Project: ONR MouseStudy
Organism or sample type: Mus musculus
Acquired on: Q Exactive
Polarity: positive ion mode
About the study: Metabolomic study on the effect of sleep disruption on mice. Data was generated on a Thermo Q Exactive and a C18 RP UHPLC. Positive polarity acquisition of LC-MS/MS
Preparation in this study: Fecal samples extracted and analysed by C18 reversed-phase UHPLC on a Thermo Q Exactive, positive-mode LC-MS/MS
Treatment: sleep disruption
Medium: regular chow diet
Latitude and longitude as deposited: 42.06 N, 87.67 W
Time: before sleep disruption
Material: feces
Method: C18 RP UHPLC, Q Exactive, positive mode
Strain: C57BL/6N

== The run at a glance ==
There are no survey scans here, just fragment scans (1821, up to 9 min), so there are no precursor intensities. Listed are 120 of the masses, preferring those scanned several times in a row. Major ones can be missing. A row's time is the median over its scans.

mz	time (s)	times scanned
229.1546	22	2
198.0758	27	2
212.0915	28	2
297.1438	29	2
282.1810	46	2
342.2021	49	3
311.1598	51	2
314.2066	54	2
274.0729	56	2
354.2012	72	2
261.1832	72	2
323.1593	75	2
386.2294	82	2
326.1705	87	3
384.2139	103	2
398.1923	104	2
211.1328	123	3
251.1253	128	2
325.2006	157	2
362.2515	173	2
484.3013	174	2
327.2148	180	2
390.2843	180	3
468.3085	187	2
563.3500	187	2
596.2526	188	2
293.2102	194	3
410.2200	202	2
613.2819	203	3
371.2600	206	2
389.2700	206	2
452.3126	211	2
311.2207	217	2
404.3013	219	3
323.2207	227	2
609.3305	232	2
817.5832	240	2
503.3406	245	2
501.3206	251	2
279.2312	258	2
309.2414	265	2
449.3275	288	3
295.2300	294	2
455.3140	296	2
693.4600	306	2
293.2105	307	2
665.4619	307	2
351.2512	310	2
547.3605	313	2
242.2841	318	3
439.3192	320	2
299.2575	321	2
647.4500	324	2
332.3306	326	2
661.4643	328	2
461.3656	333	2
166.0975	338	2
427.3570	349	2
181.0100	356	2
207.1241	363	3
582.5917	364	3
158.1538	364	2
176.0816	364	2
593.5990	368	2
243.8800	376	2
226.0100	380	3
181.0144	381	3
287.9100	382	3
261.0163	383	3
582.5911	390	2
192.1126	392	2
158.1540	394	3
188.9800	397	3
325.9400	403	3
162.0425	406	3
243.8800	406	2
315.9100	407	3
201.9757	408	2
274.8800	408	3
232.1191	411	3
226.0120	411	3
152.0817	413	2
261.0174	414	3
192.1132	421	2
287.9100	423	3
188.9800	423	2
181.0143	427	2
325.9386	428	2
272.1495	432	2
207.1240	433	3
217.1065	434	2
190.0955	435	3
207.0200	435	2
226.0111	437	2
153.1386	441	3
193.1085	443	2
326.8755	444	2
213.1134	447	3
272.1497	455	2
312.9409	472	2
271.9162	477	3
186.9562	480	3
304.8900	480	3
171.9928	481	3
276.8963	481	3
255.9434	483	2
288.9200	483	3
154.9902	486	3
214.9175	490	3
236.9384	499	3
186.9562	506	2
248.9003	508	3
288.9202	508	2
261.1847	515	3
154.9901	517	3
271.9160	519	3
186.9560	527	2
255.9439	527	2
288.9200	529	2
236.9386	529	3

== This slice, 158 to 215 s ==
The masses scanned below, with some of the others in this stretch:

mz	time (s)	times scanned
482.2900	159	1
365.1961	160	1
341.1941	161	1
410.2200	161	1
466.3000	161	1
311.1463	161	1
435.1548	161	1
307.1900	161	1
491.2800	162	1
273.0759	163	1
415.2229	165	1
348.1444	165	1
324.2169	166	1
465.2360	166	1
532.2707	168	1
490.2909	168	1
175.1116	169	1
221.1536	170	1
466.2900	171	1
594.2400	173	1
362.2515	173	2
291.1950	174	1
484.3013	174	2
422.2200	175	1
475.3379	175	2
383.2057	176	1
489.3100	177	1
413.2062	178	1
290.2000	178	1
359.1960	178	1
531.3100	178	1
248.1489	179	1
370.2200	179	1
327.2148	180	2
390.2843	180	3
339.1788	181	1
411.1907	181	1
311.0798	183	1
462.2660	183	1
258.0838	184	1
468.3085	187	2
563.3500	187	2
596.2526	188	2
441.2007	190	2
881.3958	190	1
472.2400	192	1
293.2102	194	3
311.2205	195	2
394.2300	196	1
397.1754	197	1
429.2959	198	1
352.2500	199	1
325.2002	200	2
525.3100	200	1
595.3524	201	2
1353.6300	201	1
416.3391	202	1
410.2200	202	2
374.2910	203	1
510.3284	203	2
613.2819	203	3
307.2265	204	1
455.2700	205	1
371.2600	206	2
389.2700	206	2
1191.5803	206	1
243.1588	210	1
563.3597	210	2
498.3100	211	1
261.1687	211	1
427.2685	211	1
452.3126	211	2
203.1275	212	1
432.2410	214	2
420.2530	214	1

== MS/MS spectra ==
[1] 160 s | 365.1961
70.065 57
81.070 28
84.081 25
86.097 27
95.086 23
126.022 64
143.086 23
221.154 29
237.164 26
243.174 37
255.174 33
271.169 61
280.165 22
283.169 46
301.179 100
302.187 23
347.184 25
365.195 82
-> Losses from the precursor: H2O to 347.184, CH2O2 + H2O to 301.179. Low-mass fragments fit 143.086 C11H11+, 95.086 C7H11+, 86.097 C5H12N+, 84.081 C5H10N+, 81.070 C6H9+, 70.065 C4H8N+. Often a marker: 86.097 (leucine or isoleucine immonium), 84.081 (lysine or pipecolate immonium), 70.065 (proline immonium); isomers are possible. Candidate ion formulas, none certain: C21H25N4O2+, score 0.10.

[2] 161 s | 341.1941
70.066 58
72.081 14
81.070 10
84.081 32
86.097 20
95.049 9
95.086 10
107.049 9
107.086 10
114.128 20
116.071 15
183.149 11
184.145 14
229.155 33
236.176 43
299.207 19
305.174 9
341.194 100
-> Losses from the precursor: 2 H2O to 305.174. Low-mass fragments fit 116.071 C5H10NO2+, 114.128 C7H16N+, 107.086 C8H11+, 95.086 C7H11+, 86.097 C5H12N+, 84.081 C5H10N+, 81.070 C6H9+, 72.081 C4H10N+, 70.066 C4H8N+. Often a marker: 86.097 (leucine or isoleucine immonium), 84.081 (lysine or pipecolate immonium), 70.066 (proline immonium); isomers are possible.

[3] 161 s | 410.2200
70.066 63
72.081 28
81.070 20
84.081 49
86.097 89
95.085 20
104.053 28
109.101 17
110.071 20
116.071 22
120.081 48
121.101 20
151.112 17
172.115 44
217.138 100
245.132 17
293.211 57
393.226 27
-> Low-mass fragments fit 120.081 C8H10N+, 116.071 C5H10NO2+, 109.101 C8H13+, 95.085 C7H11+, 86.097 C5H12N+, 84.081 C5H10N+, 81.070 C6H9+, 72.081 C4H10N+, 70.066 C4H8N+. Often a marker: 120.081 (phenylalanine immonium), 86.097 (leucine or isoleucine immonium), 84.081 (lysine or pipecolate immonium); isomers are possible.

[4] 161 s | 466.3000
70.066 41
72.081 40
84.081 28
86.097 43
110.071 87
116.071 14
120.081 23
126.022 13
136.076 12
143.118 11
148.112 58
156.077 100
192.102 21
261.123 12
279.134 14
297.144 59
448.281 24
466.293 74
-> Low-mass fragments fit 148.112 C10H14N+, 120.081 C8H10N+, 116.071 C5H10NO2+, 86.097 C5H12N+, 84.081 C5H10N+, 72.081 C4H10N+, 70.066 C4H8N+. Often a marker: 120.081 (phenylalanine immonium), 86.097 (leucine or isoleucine immonium), 84.081 (lysine or pipecolate immonium); isomers are possible.

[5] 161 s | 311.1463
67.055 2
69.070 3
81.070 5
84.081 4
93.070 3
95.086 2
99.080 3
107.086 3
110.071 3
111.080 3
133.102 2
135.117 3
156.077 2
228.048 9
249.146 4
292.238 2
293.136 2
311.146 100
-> Losses from the precursor: H2O to 293.136. Low-mass fragments fit 135.117 C10H15+, 133.102 C10H13+, 107.086 C8H11+, 95.086 C7H11+, 93.070 C7H9+, 84.081 C5H10N+, 81.070 C6H9+, 69.070 C5H9+, 67.055 C5H7+. Often a marker: 84.081 (lysine or pipecolate immonium); isomers are possible.

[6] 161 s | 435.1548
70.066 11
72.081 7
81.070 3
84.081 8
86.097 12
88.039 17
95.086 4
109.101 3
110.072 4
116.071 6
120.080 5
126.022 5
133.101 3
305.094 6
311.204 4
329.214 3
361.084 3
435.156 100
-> C19H28N2NaO6S+; most likely C19H28N2O6S as [M+Na]+. No structure assigned. This scan alone may not settle the call.
Peak formulas, by exact mass: 435.156 C19H28N2NaO6S+ (precursor); 361.084 C15H18N2NaO5S+ (loss of C4H10O); 133.101 C10H13+; 126.022 C2H8NO3S+; 120.080 C8H10N+; 116.071 C5H10NO2+; 109.101 C8H13+; 95.086 C7H11+; 88.039 C3H6NO2+; 86.097 C5H12N+; 84.081 C5H10N+; 81.070 C6H9+; 72.081 C4H10N+; 70.066 C4H8N+
Candidates for C19H28N2O6S [M+Na]+, with the chance of each: CC(C)(CO)C(O)C(=O)NCCC(=O)NCCSC(=O)C(O)c1ccccc1 (in silico) (12%); CC(C)(CO)C(O)C(=O)NCCC(=O)NCCSC(=O)Cc1ccc(O)cc1 (in silico) (3%); not listed (85%)

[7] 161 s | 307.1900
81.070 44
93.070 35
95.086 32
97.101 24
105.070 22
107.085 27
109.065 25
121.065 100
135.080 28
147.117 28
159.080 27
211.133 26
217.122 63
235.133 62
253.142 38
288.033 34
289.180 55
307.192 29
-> The ion is best explained as C18H27O4+.
Peak formulas, by exact mass: 307.192 C18H27O4+ (precursor); 289.180 C18H25O3+ (loss of H2O); 253.142 C14H21O4+ (loss of C4H6); 235.133 C14H19O3+ (loss of C4H8O); 217.122 C14H17O2+ (loss of C4H10O2); 211.133 C12H19O3+ (loss of C6H8O); 159.080 C11H11O+ (loss of C7H16O3); 147.117 C11H15+ (loss of C7H12O4); 135.080 C9H11O+ (loss of C9H16O3); 121.065 C8H9O+ (loss of C10H18O3); 109.065 C7H9O+ (loss of C11H18O3); 107.085 C8H11+; 105.070 C8H9+; 97.101 C7H13+; 95.086 C7H11+; 93.070 C7H9+; 81.070 C6H9+

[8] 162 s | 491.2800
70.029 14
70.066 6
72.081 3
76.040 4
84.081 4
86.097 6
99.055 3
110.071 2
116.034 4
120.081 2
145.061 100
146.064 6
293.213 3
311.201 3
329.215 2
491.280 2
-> Low-mass fragments fit 86.097 C5H12N+, 70.066 C4H8N+, 70.029 C3H4NO+.

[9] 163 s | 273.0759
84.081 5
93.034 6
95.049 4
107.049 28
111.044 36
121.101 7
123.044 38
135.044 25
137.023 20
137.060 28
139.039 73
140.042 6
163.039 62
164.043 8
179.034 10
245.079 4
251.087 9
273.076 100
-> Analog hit: Dihydrodaidzein | O=C1c2ccc(O)cc2OCC1c1ccc(O)cc1 | [M+H]+ | delta +15.9949 | +O. 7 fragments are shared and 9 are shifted. Formula C15H12O5, [M+H]+. The formula is firmer than the structure.
Peak formulas, by exact mass: 273.076 C15H13O5+ (precursor); 179.034 C9H7O4+ (loss of C6H6O); 163.039 C9H7O3+ (loss of C6H6O2); 139.039 C7H7O3+ (loss of C8H6O2); 137.060 C8H9O2+ (loss of C7H4O3); 137.023 C7H5O3+ (loss of C8H8O2); 135.044 C8H7O2+ (loss of C7H6O3); 123.044 C7H7O2+ (loss of C8H6O3); 111.044 C6H7O2+ (loss of C9H6O3); 107.049 C7H7O+ (loss of C8H6O4); 95.049 C6H7O+ (loss of C9H6O4); 93.034 C6H5O+ (loss of C9H8O4)

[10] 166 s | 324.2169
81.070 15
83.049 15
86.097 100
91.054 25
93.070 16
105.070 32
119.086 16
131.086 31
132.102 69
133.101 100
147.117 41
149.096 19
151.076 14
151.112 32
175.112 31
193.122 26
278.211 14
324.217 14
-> The ion is C18H30NO4+. Likely class: Carboxylic acids and derivatives.
Peak formulas, by exact mass: 324.217 C18H30NO4+ (precursor); 278.211 C17H28NO2+ (loss of CH2O2); 193.122 C12H17O2+ (loss of C6H13NO2); 175.112 C12H15O+ (loss of C6H15NO3); 151.112 C10H15O+ (loss of C8H15NO3); 151.076 C9H11O2+ (loss of C9H19NO2); 149.096 C10H13O+ (loss of C8H17NO3); 147.117 C11H15+ (loss of C7H15NO4); 133.101 C10H13+ (loss of C8H17NO4); 132.102 C6H14NO2+ (loss of C12H16O2); 131.086 C10H11+ (loss of C8H19NO4); 119.086 C9H11+; 105.070 C8H9+; 93.070 C7H9+; 91.054 C7H7+; 86.097 C5H12N+; 83.049 C5H7O+; 81.070 C6H9+

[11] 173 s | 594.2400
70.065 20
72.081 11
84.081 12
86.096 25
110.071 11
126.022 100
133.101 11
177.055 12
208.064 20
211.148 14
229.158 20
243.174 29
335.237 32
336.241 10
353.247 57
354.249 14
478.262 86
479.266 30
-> C26H44NO10S2+; most likely C26H43NO10S2 as [M+H]+. No structure assigned. Likely class: Steroids and steroid derivatives.
Peak formulas, by exact mass: 353.247 C24H33O2+; 335.237 C24H31O+; 243.174 C17H23O+; 229.158 C16H21O+; 211.148 C16H19+; 208.064 C7H14NO4S+; 177.055 C10H9O3+; 133.101 C10H13+; 126.022 C2H8NO3S+; 86.096 C5H12N+; 84.081 C5H10N+; 72.081 C4H10N+; 70.065 C4H8N+
Candidates for C26H43NO10S2 [M+H]+, with the chance of each: CC(CCC(=O)NCCS(=O)(=O)O)C1CCC2C3C(OS(=O)(=O)O)CC4CC(=O)CCC4(C)C3CC(O)C12C (in silico) (8%); CC(CCC(=O)NCCS(=O)(=O)O)C1CCC2C3C(O)C=C4CC(OS(=O)(=O)O)CCC4(C)C3CC(O)C12C (7%); CC(CCC(=O)NCCS(=O)(=O)O)C1CCC2C3C(O)CC4CC(=O)CCC4(C)C3CC(OS(=O)(=O)O)C12C (in silico) (6%); not listed (79%)

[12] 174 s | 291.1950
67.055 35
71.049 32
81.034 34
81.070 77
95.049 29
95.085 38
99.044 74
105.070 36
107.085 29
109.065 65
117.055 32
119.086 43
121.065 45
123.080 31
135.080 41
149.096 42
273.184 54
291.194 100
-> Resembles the [M+H-H2O]+ spectrum of FA 18:3;O2 (m/z 293.2111); the precursor differs by -H2. 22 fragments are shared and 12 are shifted. Ion formula C18H27O3+. The formula is firmer than the structure.
Peak formulas, by exact mass: 291.194 C18H27O3+ (precursor); 273.184 C18H25O2+ (loss of H2O); 149.096 C10H13O+ (loss of C8H14O2); 135.080 C9H11O+ (loss of C9H16O2); 123.080 C8H11O+ (loss of C10H16O2); 121.065 C8H9O+ (loss of C10H18O2); 119.086 C9H11+ (loss of C9H16O3); 109.065 C7H9O+ (loss of C11H18O2); 107.085 C8H11+ (loss of C10H16O3); 105.070 C8H9+ (loss of C10H18O3); 95.085 C7H11+ (loss of C11H16O3); 95.049 C6H7O+ (loss of C12H20O2); 81.070 C6H9+; 81.034 C5H5O+; 71.049 C4H7O+; 67.055 C5H7+

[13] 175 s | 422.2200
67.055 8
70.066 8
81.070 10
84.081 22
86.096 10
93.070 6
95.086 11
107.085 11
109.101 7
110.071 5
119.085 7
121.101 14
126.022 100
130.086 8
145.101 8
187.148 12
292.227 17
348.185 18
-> Ion formula probably C19H36NO7S+.
Peak formulas, by exact mass: 348.185 C16H30NO5S+ (loss of C3H6O2); 292.227 C18H30NO2+; 187.148 C14H19+; 145.101 C11H13+; 130.086 C6H12NO2+; 126.022 C2H8NO3S+; 119.085 C9H11+; 109.101 C8H13+; 107.085 C8H11+; 95.086 C7H11+; 93.070 C7H9+; 86.096 C5H12N+; 84.081 C5H10N+; 81.070 C6H9+; 70.066 C4H8N+; 67.055 C5H7+

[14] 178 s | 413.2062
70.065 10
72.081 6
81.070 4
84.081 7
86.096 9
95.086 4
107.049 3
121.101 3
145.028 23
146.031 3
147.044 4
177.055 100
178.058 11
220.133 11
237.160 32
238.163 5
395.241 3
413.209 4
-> C23H29N2O5+; most likely C23H28N2O5 as [M+H]+. No structure assigned. Likely class: Cinnamic acids and derivatives.
Peak formulas, by exact mass: 413.209 C23H29N2O5+ (precursor); 237.160 C13H21N2O2+ (loss of C10H8O3); 220.133 C13H18NO2+ (loss of C10H11NO3); 177.055 C10H9O3+; 147.044 C9H7O2+; 145.028 C9H5O2+; 86.096 C5H12N+; 84.081 C5H10N+; 72.081 C4H10N+; 70.065 C4H8N+
Candidates for C23H28N2O5 [M+H]+, with the chance of each: COc1cc(C=CC(=O)NCCCCNC(=O)CCc2ccc(O)cc2)ccc1O (in silico) (16%); not listed (84%)

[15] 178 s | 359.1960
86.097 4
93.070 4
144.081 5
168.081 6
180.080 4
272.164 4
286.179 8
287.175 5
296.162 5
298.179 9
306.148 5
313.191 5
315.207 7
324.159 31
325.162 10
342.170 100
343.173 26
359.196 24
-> C20H27N2O4+; most likely C20H26N2O4 as [M+H]+. No structure assigned.
Peak formulas, by exact mass: 359.196 C20H27N2O4+ (precursor); 342.170 C20H24NO4+ (loss of NH3); 324.159 C20H22NO3+ (loss of H2O + NH3); 315.207 C19H27N2O2+ (loss of CO2); 313.191 C19H25N2O2+ (loss of CH2O2); 306.148 C20H20NO2+ (loss of 2 H2O + NH3); 298.179 C19H24NO2+ (loss of CH3NO2); 287.175 C17H23N2O2+ (loss of C3H4O2); 286.179 C18H24NO2+ (loss of C2H3NO2); 168.081 C12H10N+ (loss of C8H17NO4); 144.081 C10H10N+; 93.070 C7H9+
Candidates for C20H26N2O4 [M+H]+, with the chance of each: O=C(O)CCCCCCCC1NC(C(=O)O)Cc2c1[nH]c1ccccc21 (in silico) (17%); not listed (83%)

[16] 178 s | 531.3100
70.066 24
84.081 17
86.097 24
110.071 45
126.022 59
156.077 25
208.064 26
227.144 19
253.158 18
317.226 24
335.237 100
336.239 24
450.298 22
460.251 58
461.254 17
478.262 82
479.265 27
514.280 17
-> Tentatively 7-oxo-taurodeoxycholate, CC(CCC(=O)NCCS(=O)(=O)O)C1CCC2C3C(=O)CC4CC(O)CCC4(C)C3CC(O)C12C or a related isomer (C26H43NO7S, [M+NH4]+). Likely class: Steroids and steroid derivatives.
Peak formulas, by exact mass: 514.280 C26H44NO7S+ (loss of NH3); 478.262 C26H40NO5S+ (loss of 2 H2O + NH3); 460.251 C26H38NO4S+; 450.298 C26H42O6+•; 227.144 C16H19O+; 208.064 C7H14NO4S+; 126.022 C2H8NO3S+; 86.097 C5H12N+; 84.081 C5H10N+; 70.066 C4H8N+
Candidates for C26H43NO7S [M+NH4]+, with the chance of each: 7-oxo-taurodeoxycholate, CC(CCC(=O)NCCS(=O)(=O)O)C1CCC2C3C(=O)CC4CC(O)CCC4(C)C3CC(O)C12C (39%); not listed (61%)

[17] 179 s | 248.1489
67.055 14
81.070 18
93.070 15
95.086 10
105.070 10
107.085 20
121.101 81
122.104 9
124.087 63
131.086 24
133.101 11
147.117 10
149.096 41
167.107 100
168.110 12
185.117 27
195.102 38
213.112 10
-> C11H22NO5+; most likely C11H18O5 as [M+NH4]+. No structure assigned.
Peak formulas, by exact mass: 213.112 C11H17O4+ (loss of H2O + NH3); 195.102 C11H15O3+ (loss of 2 H2O + NH3); 185.117 C10H17O3+ (loss of CH5NO2); 167.107 C10H15O2+; 149.096 C10H13O+; 133.101 C10H13+; 131.086 C10H11+; 107.085 C8H11+; 105.070 C8H9+; 95.086 C7H11+ (loss of C4H11NO5); 93.070 C7H9+; 81.070 C6H9+ (loss of C5H13NO5); 67.055 C5H7+ (loss of C6H15NO5)

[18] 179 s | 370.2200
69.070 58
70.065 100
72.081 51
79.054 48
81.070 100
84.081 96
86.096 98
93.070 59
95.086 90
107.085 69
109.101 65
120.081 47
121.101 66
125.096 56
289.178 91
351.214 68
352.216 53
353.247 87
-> Low-mass fragments fit 120.081 C8H10N+, 109.101 C8H13+, 107.085 C8H11+, 95.086 C7H11+, 93.070 C7H9+, 86.096 C5H12N+, 84.081 C5H10N+, 81.070 C6H9+, 79.054 C6H7+, 72.081 C4H10N+, 70.065 C4H8N+, 69.070 C5H9+. Often a marker: 120.081 (phenylalanine immonium), 86.096 (leucine or isoleucine immonium), 84.081 (lysine or pipecolate immonium); isomers are possible. Candidate ion formulas, none certain: C19H32NO6+, score 0.11.

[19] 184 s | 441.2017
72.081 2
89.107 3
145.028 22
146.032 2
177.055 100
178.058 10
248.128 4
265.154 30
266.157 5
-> Neutral formula C24H28N2O6 ([M+H]+); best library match Diferuloyl putrescine, SMILES COc1cc(C=CC(=O)NCCCCNC(=O)C=Cc2ccc(O)c(OC)c2)ccc1O. Class: Phenols.
Peak formulas, by exact mass: 265.154 C14H21N2O3+ (piece *NCCCCNC(=O)C=Cc1ccc(O)c(OC)c1); 248.128 C14H18NO3+ (piece *CCCCNC(=O)C=Cc1ccc(O)c(OC)c1); 177.055 C10H9O3+ feruloyl acylium; 145.028 C9H5O2+

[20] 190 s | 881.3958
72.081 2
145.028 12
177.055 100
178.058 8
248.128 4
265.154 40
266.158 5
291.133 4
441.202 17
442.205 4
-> Elutes with scan 19, and together they fit one molecule, C24H28N2O6, as [M+H]+ there and [2M+H]+ here. So this ion is probably C48H57N4O12+.
Peak formulas, by exact mass: 441.202 C24H29N2O6+; 291.133 C15H19N2O4+; 265.154 C14H21N2O3+; 248.128 C14H18NO3+; 177.055 C10H9O3+; 145.028 C9H5O2+

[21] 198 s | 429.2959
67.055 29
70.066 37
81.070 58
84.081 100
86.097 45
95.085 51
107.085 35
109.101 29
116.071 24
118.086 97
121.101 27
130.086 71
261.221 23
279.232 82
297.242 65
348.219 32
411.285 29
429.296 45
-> Losses from the precursor: H2O to 411.285. Candidate ion formulas, none certain: C22H41N2O6+, score 0.61. If right, neutral C22H40N2O6, [M+H]+. Under C22H41N2O6+: assigned product ions: 411.285 C22H39N2O5+, 348.219 C20H30NO4+, 297.242 C18H33O3+, 279.232 C18H31O2+, 261.221 C18H29O+, 130.086 C6H12NO2+, 118.086 C5H12NO2+, 116.071 C5H10NO2+, 109.101 C8H13+, 107.085 C8H11+, 95.085 C7H11+, 86.097 C5H12N+, 84.081 C5H10N+, 81.070 C6H9+, 70.066 C4H8N+, 67.055 C5H7+.

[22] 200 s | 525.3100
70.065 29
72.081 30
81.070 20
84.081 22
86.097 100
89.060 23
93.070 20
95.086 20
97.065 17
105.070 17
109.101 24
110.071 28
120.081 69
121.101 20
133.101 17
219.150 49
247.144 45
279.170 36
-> C29H41N4O5+; most likely C29H40N4O5 as [M+H]+. No structure assigned.
Peak formulas, by exact mass: 279.170 C15H23N2O3+; 247.144 C14H19N2O2+; 219.150 C13H19N2O+; 133.101 C10H13+; 120.081 C8H10N+; 110.071 C5H8N3+; 109.101 C8H13+; 105.070 C8H9+; 97.065 C6H9O+; 95.086 C7H11+; 93.070 C7H9+; 86.097 C5H12N+; 84.081 C5H10N+; 81.070 C6H9+; 72.081 C4H10N+; 70.065 C4H8N+

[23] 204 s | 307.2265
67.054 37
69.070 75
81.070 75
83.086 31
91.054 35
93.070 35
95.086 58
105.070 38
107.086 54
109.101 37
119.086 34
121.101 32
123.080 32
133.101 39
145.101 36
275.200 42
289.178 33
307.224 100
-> Losses from the precursor: CH4O to 275.200. Low-mass fragments fit 145.101 C11H13+, 133.101 C10H13+, 119.086 C9H11+, 109.101 C8H13+, 107.086 C8H11+, 105.070 C8H9+, 95.086 C7H11+, 93.070 C7H9+, 91.054 C7H7+, 83.086 C6H11+, 81.070 C6H9+, 69.070 C5H9+, 67.054 C5H7+. Often a marker: 91.054 (benzyl or tropylium); isomers are possible.

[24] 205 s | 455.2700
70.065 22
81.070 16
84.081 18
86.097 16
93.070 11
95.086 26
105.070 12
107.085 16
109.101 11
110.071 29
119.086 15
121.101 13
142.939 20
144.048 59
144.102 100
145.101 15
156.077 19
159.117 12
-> Low-mass fragments fit 159.117 C12H15+, 145.101 C11H13+, 119.086 C9H11+, 109.101 C8H13+, 107.085 C8H11+, 105.070 C8H9+, 95.086 C7H11+, 93.070 C7H9+, 86.097 C5H12N+, 84.081 C5H10N+, 81.070 C6H9+, 70.065 C4H8N+. Often a marker: 86.097 (leucine or isoleucine immonium), 84.081 (lysine or pipecolate immonium), 70.065 (proline immonium); isomers are possible.

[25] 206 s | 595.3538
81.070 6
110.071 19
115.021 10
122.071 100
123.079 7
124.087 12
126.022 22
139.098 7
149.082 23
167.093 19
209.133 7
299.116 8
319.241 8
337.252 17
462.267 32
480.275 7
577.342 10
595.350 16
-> Low-mass fragments fit 81.070 C6H9+.

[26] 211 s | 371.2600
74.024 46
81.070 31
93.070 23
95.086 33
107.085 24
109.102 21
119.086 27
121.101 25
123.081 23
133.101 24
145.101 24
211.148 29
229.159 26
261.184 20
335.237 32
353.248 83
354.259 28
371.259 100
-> Losses from the precursor: 2 H2O to 335.237. Low-mass fragments fit 145.101 C11H13+, 133.101 C10H13+, 119.086 C9H11+, 109.102 C8H13+, 107.085 C8H11+, 95.086 C7H11+, 93.070 C7H9+, 81.070 C6H9+, 74.024 C2H4NO2+.

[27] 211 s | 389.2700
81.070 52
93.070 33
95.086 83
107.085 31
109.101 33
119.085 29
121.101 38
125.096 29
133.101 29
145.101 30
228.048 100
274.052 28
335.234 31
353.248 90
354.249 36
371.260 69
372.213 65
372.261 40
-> Losses from the precursor: H2O to 371.260, 2 H2O to 353.248. Low-mass fragments fit 145.101 C11H13+, 133.101 C10H13+, 119.085 C9H11+, 109.101 C8H13+, 107.085 C8H11+, 95.086 C7H11+, 93.070 C7H9+, 81.070 C6H9+.

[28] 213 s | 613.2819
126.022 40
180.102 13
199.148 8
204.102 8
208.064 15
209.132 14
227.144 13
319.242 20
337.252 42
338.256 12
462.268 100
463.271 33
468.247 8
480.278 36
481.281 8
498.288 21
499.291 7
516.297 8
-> Tentatively 3-Sulfocholyltaurine, CC(CCC(=O)NCCS(=O)(=O)O)C1CCC2C3C(O)CC4CC(OS(=O)(=O)O)CCC4(C)C3CC(O)C12C or a related isomer (C26H45NO10S2, [M+NH4]+). Likely class: Steroids and steroid derivatives.
Peak formulas, by exact mass: 516.297 C26H46NO7S+ (loss of H3NO3S); 462.268 C22H40NO9+ (loss of C4H9NOS2); 227.144 C16H19O+; 208.064 C7H14NO4S+; 204.102 C12H14NO2+; 199.148 C15H19+; 180.102 C10H14NO2+; 126.022 C2H8NO3S+
Candidates for C26H45NO10S2 [M+NH4]+, with the chance of each: 3-Sulfocholyltaurine, CC(CCC(=O)NCCS(=O)(=O)O)C1CCC2C3C(O)CC4CC(OS(=O)(=O)O)CCC4(C)C3CC(O)C12C (28%); CC(CCC(=O)NCCS(=O)(=O)O)C1CCC2C3C(OS(=O)(=O)O)CC4CC(O)CCC4(C)C3CC(O)C12C (14%); CC(CCC(=O)NCCS(=O)(=O)O)C1CCC2C3C(O)CC4CC(O)CCC4(C)C3CC(OS(=O)(=O)O)C12C (in silico) (3%); not listed (55%)

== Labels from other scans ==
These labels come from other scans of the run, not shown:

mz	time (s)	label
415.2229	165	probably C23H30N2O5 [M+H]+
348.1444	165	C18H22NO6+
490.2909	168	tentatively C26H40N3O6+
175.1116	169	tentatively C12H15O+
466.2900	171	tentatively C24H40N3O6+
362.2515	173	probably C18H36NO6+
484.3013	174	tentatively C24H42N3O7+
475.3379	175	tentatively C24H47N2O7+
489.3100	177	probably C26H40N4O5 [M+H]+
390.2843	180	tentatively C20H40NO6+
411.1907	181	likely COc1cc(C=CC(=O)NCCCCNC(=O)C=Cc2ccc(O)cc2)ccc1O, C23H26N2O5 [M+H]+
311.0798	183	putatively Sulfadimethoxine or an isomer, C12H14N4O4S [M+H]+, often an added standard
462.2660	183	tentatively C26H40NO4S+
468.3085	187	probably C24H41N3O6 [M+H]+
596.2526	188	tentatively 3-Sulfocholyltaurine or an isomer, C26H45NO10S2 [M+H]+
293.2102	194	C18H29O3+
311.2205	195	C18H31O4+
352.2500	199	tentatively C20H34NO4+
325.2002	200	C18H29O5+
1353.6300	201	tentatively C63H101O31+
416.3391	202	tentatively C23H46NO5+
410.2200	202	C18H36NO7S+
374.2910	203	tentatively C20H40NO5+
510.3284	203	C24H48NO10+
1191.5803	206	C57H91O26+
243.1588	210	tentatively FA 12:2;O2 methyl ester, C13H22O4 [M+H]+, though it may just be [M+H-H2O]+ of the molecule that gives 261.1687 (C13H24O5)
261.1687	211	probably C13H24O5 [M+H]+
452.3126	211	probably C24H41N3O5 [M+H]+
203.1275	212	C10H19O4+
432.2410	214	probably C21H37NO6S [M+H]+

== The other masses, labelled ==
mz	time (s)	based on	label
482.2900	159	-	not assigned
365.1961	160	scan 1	not assigned
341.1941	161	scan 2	not assigned
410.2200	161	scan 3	not assigned
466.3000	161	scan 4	not assigned
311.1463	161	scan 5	not assigned
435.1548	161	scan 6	probably C19H28N2O6S [M+Na]+
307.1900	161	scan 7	C18H27O4+
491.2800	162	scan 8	not assigned
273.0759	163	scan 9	probably C15H12O5 [M+H]+
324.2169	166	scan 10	C18H30NO4+
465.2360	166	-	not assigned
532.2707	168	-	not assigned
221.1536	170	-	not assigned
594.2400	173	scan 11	probably C26H43NO10S2 [M+H]+
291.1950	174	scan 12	C18H27O3+
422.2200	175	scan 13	tentatively C19H36NO7S+
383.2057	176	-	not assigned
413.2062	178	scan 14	probably C23H28N2O5 [M+H]+
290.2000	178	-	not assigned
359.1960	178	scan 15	probably C20H26N2O4 [M+H]+
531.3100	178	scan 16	tentatively 7-oxo-taurodeoxycholate or an isomer, C26H43NO7S [M+NH4]+
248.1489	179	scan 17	probably C11H18O5 [M+NH4]+
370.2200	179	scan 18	not assigned
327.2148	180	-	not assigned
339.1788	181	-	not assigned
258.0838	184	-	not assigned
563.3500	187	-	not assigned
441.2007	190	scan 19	putatively Diferuloyl putrescine, C24H28N2O6 [M+H]+
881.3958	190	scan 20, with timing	probably [2M+H]+ of the molecule that gives 441.2007 (putatively Diferuloyl putrescine)
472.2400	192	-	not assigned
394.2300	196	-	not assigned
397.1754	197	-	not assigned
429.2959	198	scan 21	not assigned
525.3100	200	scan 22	probably C29H40N4O5 [M+H]+
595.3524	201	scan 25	not assigned
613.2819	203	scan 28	tentatively 3-Sulfocholyltaurine or an isomer, C26H45NO10S2 [M+NH4]+
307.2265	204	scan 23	not assigned
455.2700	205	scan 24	not assigned
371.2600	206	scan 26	not assigned
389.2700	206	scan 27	not assigned
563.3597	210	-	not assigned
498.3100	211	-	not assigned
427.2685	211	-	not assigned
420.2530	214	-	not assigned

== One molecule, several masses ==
- At 190 s, 2 masses probably come from one molecule, putatively Diferuloyl putrescine (C24H28N2O6): 441.2007 [M+H]+ and 881.3958 [2M+H]+.